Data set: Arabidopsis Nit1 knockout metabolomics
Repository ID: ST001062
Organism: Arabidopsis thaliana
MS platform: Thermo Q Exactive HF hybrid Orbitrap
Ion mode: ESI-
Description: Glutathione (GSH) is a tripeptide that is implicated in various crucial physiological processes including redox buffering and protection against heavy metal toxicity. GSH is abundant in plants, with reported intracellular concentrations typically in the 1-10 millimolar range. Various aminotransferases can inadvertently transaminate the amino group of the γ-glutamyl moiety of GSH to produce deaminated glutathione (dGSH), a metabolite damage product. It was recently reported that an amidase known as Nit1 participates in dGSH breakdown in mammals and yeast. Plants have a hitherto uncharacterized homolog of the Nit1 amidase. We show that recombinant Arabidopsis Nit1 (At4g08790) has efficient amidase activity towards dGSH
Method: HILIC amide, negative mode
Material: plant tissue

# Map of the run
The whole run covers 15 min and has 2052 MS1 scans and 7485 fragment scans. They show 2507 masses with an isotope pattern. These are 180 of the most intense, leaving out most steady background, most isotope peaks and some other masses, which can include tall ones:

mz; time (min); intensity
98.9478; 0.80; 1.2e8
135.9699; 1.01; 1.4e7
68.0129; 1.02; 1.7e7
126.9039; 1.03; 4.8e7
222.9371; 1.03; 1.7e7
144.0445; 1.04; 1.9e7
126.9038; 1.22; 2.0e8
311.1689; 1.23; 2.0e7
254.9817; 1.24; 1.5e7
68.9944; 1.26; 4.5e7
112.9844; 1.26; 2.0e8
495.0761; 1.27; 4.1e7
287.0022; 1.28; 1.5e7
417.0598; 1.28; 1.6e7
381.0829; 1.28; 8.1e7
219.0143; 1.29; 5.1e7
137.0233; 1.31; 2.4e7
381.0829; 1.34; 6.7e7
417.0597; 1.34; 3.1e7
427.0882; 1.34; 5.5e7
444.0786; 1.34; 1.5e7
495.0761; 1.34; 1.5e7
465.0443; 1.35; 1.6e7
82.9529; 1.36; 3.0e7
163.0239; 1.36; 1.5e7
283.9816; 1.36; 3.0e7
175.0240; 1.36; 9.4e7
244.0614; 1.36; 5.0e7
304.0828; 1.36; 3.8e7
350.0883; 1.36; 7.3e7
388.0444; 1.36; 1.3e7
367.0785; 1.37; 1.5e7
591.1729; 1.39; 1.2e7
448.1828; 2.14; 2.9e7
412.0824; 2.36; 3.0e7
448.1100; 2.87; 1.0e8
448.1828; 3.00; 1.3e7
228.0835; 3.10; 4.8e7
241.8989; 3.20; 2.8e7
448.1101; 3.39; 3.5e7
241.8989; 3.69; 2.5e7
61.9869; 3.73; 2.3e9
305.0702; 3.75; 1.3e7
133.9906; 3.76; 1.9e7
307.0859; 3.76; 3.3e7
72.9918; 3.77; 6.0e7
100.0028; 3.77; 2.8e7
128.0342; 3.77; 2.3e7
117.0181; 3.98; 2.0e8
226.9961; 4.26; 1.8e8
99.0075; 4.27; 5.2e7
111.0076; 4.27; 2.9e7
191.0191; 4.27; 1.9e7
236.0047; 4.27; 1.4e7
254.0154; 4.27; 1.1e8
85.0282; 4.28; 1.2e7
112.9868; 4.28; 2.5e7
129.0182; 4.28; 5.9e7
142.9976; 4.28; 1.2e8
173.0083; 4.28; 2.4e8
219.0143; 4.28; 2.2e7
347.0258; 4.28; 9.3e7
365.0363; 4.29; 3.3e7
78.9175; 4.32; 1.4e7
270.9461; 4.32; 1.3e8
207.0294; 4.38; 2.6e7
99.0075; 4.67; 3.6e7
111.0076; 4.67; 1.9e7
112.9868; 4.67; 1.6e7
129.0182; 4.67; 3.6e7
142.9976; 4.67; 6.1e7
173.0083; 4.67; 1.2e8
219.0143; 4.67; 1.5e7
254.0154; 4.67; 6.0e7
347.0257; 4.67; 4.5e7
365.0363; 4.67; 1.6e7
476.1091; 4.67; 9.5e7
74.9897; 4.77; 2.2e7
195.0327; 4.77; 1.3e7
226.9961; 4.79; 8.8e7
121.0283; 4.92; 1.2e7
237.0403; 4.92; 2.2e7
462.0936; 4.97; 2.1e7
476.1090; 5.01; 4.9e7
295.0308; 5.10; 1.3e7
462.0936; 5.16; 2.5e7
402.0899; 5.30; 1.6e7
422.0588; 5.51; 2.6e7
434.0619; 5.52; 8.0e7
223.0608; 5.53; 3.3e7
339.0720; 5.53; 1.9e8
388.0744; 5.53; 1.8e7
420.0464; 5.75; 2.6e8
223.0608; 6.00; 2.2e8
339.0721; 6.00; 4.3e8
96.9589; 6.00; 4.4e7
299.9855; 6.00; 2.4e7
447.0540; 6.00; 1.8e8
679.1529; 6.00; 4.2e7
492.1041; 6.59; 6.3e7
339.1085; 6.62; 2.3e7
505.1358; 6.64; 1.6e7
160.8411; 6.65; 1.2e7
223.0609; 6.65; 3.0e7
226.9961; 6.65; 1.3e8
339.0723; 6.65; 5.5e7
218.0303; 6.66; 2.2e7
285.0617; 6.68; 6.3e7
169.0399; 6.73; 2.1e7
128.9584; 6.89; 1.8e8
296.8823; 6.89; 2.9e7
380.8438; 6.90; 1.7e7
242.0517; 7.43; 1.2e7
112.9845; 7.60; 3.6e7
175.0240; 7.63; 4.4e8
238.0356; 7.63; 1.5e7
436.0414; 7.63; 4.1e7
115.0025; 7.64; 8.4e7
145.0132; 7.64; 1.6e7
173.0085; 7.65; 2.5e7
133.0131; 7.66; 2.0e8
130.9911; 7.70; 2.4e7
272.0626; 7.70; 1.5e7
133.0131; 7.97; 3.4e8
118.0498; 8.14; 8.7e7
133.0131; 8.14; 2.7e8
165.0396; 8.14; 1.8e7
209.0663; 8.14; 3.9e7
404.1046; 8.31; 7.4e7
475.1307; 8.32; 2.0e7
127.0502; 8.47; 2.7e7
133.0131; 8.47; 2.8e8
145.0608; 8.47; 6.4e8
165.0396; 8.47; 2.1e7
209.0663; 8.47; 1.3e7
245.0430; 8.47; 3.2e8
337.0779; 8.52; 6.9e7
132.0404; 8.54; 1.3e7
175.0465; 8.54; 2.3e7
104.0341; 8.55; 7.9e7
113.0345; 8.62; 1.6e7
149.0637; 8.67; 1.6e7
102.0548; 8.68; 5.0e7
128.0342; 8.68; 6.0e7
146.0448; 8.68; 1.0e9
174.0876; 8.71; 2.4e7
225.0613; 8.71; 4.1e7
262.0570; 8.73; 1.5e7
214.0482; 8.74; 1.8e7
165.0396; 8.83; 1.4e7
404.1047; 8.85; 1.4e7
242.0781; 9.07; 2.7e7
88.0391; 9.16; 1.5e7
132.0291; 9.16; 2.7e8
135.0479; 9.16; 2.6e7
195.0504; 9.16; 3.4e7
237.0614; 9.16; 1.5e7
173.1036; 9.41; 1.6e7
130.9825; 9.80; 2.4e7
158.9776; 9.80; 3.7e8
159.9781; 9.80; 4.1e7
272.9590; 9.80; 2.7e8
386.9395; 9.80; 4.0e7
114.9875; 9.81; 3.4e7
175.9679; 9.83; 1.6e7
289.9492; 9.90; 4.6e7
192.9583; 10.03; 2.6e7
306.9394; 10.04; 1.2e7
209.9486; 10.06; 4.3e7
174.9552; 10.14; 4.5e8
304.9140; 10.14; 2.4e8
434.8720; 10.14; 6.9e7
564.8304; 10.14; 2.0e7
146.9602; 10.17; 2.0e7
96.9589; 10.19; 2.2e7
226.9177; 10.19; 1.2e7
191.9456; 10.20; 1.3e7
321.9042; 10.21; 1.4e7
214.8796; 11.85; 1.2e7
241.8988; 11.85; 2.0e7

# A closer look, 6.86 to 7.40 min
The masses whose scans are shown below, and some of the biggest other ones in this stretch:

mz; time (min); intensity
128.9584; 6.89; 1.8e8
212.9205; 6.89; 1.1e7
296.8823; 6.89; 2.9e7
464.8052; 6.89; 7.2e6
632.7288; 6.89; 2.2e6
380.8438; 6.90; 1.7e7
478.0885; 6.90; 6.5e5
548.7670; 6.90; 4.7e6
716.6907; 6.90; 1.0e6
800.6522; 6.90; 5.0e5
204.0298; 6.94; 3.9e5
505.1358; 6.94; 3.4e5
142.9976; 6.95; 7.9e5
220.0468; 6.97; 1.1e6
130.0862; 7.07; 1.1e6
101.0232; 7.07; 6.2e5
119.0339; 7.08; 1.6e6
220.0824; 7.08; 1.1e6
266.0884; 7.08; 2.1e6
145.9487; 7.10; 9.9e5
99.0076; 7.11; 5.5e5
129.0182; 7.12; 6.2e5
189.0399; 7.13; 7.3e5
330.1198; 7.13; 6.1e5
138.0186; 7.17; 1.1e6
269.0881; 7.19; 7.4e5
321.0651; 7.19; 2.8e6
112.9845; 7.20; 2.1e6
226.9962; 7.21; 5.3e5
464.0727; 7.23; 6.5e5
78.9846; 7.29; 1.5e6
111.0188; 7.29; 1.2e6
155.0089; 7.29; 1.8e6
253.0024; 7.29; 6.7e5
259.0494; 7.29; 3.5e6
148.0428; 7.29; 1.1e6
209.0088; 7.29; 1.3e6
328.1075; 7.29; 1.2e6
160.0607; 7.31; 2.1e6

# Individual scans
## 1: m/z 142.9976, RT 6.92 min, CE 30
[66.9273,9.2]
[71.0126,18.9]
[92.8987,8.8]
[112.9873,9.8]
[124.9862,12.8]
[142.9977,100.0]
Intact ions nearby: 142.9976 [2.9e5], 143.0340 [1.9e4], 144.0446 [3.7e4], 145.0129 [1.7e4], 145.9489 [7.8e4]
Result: Best ion formula, uncertain: C5H3O5-. This scan alone may not settle the call. Confidence 0.85.
Annotated peaks: m/z 142.9977 precursor; m/z 112.9873 C4HO4- (loss of CH2O); m/z 71.0126 C3H3O2- (loss of C2O3)

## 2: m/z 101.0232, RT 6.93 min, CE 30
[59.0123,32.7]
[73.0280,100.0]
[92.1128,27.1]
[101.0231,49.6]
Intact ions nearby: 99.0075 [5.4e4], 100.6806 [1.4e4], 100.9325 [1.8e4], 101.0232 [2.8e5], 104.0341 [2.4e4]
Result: Best ion formula, uncertain: C4H5O3-. Confidence 0.90.
Annotated peaks: m/z 101.0231 precursor; m/z 73.0280 C3H5O2- (loss of CO); m/z 59.0123 C2H3O2- (loss of C2H2O)

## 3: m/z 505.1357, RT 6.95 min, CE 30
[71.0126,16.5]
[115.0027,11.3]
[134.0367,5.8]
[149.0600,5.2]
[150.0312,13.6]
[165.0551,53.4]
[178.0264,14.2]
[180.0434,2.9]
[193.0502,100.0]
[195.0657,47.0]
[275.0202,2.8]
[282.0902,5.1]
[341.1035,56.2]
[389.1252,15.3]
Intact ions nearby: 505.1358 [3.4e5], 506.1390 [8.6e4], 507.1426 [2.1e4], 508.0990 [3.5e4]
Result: Composition C24H25O12-; not identified further.

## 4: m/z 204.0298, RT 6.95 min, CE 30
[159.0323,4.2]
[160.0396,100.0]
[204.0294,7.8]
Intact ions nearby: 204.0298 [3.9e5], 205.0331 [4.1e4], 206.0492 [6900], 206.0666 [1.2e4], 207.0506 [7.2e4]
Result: Likely formula C10H7NO4 ([M-H]-, ion C10H6NO4-). Confidence 0.99.
Annotated peaks: m/z 204.0294 precursor; m/z 160.0396 C9H6NO2- (loss of CO2)

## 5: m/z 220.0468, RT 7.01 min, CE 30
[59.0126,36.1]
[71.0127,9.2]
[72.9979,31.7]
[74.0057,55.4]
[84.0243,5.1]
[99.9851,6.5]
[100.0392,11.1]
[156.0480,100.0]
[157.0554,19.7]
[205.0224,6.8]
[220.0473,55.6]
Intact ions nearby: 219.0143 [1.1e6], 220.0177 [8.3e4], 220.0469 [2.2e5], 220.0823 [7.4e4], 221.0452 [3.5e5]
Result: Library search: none. Formula candidates: C8H14NO2S2- 0.65. If right, neutral C8H15NO2S2, [M-H]-. If C8H14NO2S2-: fragments: 156.0480 C7H10NOS-, 100.0392 C4H6NO2-, 99.9851 C3H2NOS-, 74.0057 C2H4NS-, 71.0127 C3H3O2-, 59.0126 C2H3O2-.

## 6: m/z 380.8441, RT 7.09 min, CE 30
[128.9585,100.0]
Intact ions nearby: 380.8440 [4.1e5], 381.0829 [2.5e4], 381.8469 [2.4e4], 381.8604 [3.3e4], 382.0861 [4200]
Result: Likely inorganic or metal-containing ion. Confidence 0.65.

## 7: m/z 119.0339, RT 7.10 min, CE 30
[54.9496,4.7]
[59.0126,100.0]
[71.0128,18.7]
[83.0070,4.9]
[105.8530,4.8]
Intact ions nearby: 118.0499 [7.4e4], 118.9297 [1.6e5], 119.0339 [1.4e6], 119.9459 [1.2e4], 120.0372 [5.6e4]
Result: The ion at 59.0126 would be the monomer if this is a proton-bound dimer. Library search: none. Formula: undetermined. Neutral losses: C2H4O2 to 59.0126. Small ions: 71.0128 C3H3O2-, 59.0126 C2H3O2-.

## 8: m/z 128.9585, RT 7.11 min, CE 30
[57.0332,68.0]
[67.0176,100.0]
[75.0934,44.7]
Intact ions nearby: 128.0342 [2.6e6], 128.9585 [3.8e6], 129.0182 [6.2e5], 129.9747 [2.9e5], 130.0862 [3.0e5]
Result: Best ion formula, uncertain: C3HN2S2-. Some main peaks are unassigned, so the spectrum may be mixed.

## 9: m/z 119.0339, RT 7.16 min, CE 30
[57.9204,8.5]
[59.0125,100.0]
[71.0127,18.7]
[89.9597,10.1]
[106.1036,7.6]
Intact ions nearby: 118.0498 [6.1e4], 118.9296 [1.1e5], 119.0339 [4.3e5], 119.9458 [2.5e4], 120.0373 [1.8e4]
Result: The ion at 59.0125 would be the monomer if this is a proton-bound dimer. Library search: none. Formula: undetermined. Neutral losses: C2H4O2 to 59.0125. Small ions: 71.0127 C3H3O2-, 59.0125 C2H3O2-.

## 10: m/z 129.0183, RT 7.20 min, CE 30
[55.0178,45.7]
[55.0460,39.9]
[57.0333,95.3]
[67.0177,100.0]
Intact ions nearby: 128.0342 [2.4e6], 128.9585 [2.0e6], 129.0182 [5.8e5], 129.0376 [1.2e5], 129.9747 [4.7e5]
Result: Best ion formula, uncertain: C5H5O4-. Confidence 0.87. The spectrum may be mixed.
Annotated peaks: m/z 67.0177 C4H3O- (loss of CH2O3); m/z 57.0333 C3H5O- (loss of C2O3); m/z 55.0178 C3H3O- (loss of C2H2O3)

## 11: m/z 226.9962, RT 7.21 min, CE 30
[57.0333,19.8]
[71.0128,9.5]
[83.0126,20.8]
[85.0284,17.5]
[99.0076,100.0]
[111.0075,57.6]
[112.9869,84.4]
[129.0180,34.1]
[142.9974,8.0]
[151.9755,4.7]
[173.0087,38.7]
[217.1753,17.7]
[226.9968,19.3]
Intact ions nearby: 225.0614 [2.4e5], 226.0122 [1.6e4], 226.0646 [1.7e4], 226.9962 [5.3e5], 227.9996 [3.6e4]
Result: Likely formula C6H9ClO7 ([M-H]-, ion C6H8ClO7-). Confidence 0.80.
Annotated peaks: m/z 226.9968 precursor; m/z 173.0087 C6H5O6-; m/z 142.9974 C5H3O5-; m/z 129.0180 C5H5O4- (loss of CH3ClO3); m/z 112.9869 C4HO4-; m/z 111.0075 C5H3O3-; m/z 99.0076 C4H3O3- (loss of C2H5ClO4); m/z 85.0284 C4H5O2- (loss of C2H3ClO5); m/z 83.0126 C4H3O2- (loss of C2H5ClO5); m/z 71.0128 C3H3O2- (loss of C3H5ClO5); m/z 57.0333 C3H5O- (loss of C3H3ClO6)
Candidates, with the chance of each: 0.08 O=C1OC(C(O)CO)C2(O)OC12O as [M+Cl]-; 0.07 5-[(1S)-1,2-dihydroxyethyl]-4-hydroperoxyoxolane-2,3-dione, O=C1OC(C(O)CO)C(OO)C1=O as [M+Cl]-; 0.06 5-[(1S)-1,2-dihydroxyethyl]-3,3-dihydroxyoxolane-2,4-dione, O=C1OC(C(O)CO)C(=O)C1(O)O as [M+Cl]-; 0.04 O=C(O)C(O)C(O)C(Cl)C(O)C(=O)O as [M-H]- (in silico); 0.75 not listed

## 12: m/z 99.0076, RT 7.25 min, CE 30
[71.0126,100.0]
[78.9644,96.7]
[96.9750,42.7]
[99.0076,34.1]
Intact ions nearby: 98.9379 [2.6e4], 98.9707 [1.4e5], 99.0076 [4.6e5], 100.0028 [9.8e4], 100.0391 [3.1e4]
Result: Composition C4H3O3-; not identified further.

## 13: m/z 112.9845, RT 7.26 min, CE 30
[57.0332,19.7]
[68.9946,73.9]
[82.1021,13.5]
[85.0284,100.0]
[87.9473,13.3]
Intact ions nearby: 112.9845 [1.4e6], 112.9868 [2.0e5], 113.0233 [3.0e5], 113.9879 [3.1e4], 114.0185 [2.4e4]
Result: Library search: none. Formula: undetermined. Neutral losses: CO2 to 68.9946.

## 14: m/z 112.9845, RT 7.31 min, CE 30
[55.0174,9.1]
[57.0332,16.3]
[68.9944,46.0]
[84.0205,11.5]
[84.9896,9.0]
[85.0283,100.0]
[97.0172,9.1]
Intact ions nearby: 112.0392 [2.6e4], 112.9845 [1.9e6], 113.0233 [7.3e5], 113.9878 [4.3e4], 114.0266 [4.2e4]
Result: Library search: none. Formula: undetermined. Neutral losses: CO2 to 68.9944.

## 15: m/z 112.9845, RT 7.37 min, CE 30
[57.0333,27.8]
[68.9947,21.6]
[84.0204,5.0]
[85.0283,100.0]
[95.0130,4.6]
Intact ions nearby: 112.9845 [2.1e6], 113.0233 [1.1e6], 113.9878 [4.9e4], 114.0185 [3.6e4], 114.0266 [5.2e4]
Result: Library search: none. Formula: undetermined. Neutral losses: CO2 to 68.9947.

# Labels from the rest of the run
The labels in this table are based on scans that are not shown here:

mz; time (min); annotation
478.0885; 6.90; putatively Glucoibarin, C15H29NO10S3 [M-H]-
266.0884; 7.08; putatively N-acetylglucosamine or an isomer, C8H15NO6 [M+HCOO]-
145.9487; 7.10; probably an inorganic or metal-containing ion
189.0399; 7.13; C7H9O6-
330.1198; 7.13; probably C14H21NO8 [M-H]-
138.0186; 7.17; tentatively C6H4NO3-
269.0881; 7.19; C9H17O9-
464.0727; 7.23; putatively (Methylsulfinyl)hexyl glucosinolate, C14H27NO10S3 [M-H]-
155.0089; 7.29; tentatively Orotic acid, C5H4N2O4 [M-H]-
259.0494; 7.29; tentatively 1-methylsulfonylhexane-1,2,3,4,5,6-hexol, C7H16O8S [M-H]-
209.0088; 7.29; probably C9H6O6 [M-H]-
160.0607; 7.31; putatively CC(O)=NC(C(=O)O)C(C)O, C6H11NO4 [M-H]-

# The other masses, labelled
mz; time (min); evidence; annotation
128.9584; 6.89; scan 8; tentatively C3HN2S2- (the spectrum may be mixed)
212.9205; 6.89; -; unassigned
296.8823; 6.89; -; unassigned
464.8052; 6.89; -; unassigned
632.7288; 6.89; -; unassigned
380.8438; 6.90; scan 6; probably an inorganic or metal-containing ion
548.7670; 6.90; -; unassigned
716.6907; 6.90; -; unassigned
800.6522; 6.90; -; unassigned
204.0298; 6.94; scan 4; probably C10H7NO4 [M-H]-
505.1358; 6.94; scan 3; probably C24H25O12-
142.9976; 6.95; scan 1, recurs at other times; tentatively C5H3O5- (perhaps background, or a peak's tail)
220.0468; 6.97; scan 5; unassigned
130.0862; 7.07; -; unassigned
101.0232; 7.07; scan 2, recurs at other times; tentatively C4H5O3- (perhaps background, or a peak's tail)
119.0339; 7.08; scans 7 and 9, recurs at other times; unassigned (perhaps background, or a peak's tail)
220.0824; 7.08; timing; probably [M-H]- of the molecule that gives 266.0884 (putatively N-acetylglucosamine or an isomer)
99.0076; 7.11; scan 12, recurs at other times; probably C4H3O3- (perhaps background, or a peak's tail)
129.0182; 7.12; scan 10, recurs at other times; tentatively C5H5O4- (the spectrum may be mixed) (perhaps background, or a peak's tail)
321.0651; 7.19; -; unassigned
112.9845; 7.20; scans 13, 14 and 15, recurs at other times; unassigned (perhaps background, or a peak's tail)
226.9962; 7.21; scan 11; probably C6H9ClO7 [M-H]-
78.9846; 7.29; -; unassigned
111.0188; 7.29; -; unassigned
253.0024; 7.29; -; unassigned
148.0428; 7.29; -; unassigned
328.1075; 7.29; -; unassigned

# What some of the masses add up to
- At 7.08 min, 2 masses probably come from one molecule, putatively N-acetylglucosamine or an isomer (C8H15NO6): 266.0884 [M+HCOO]- and 220.0824 [M-H]-.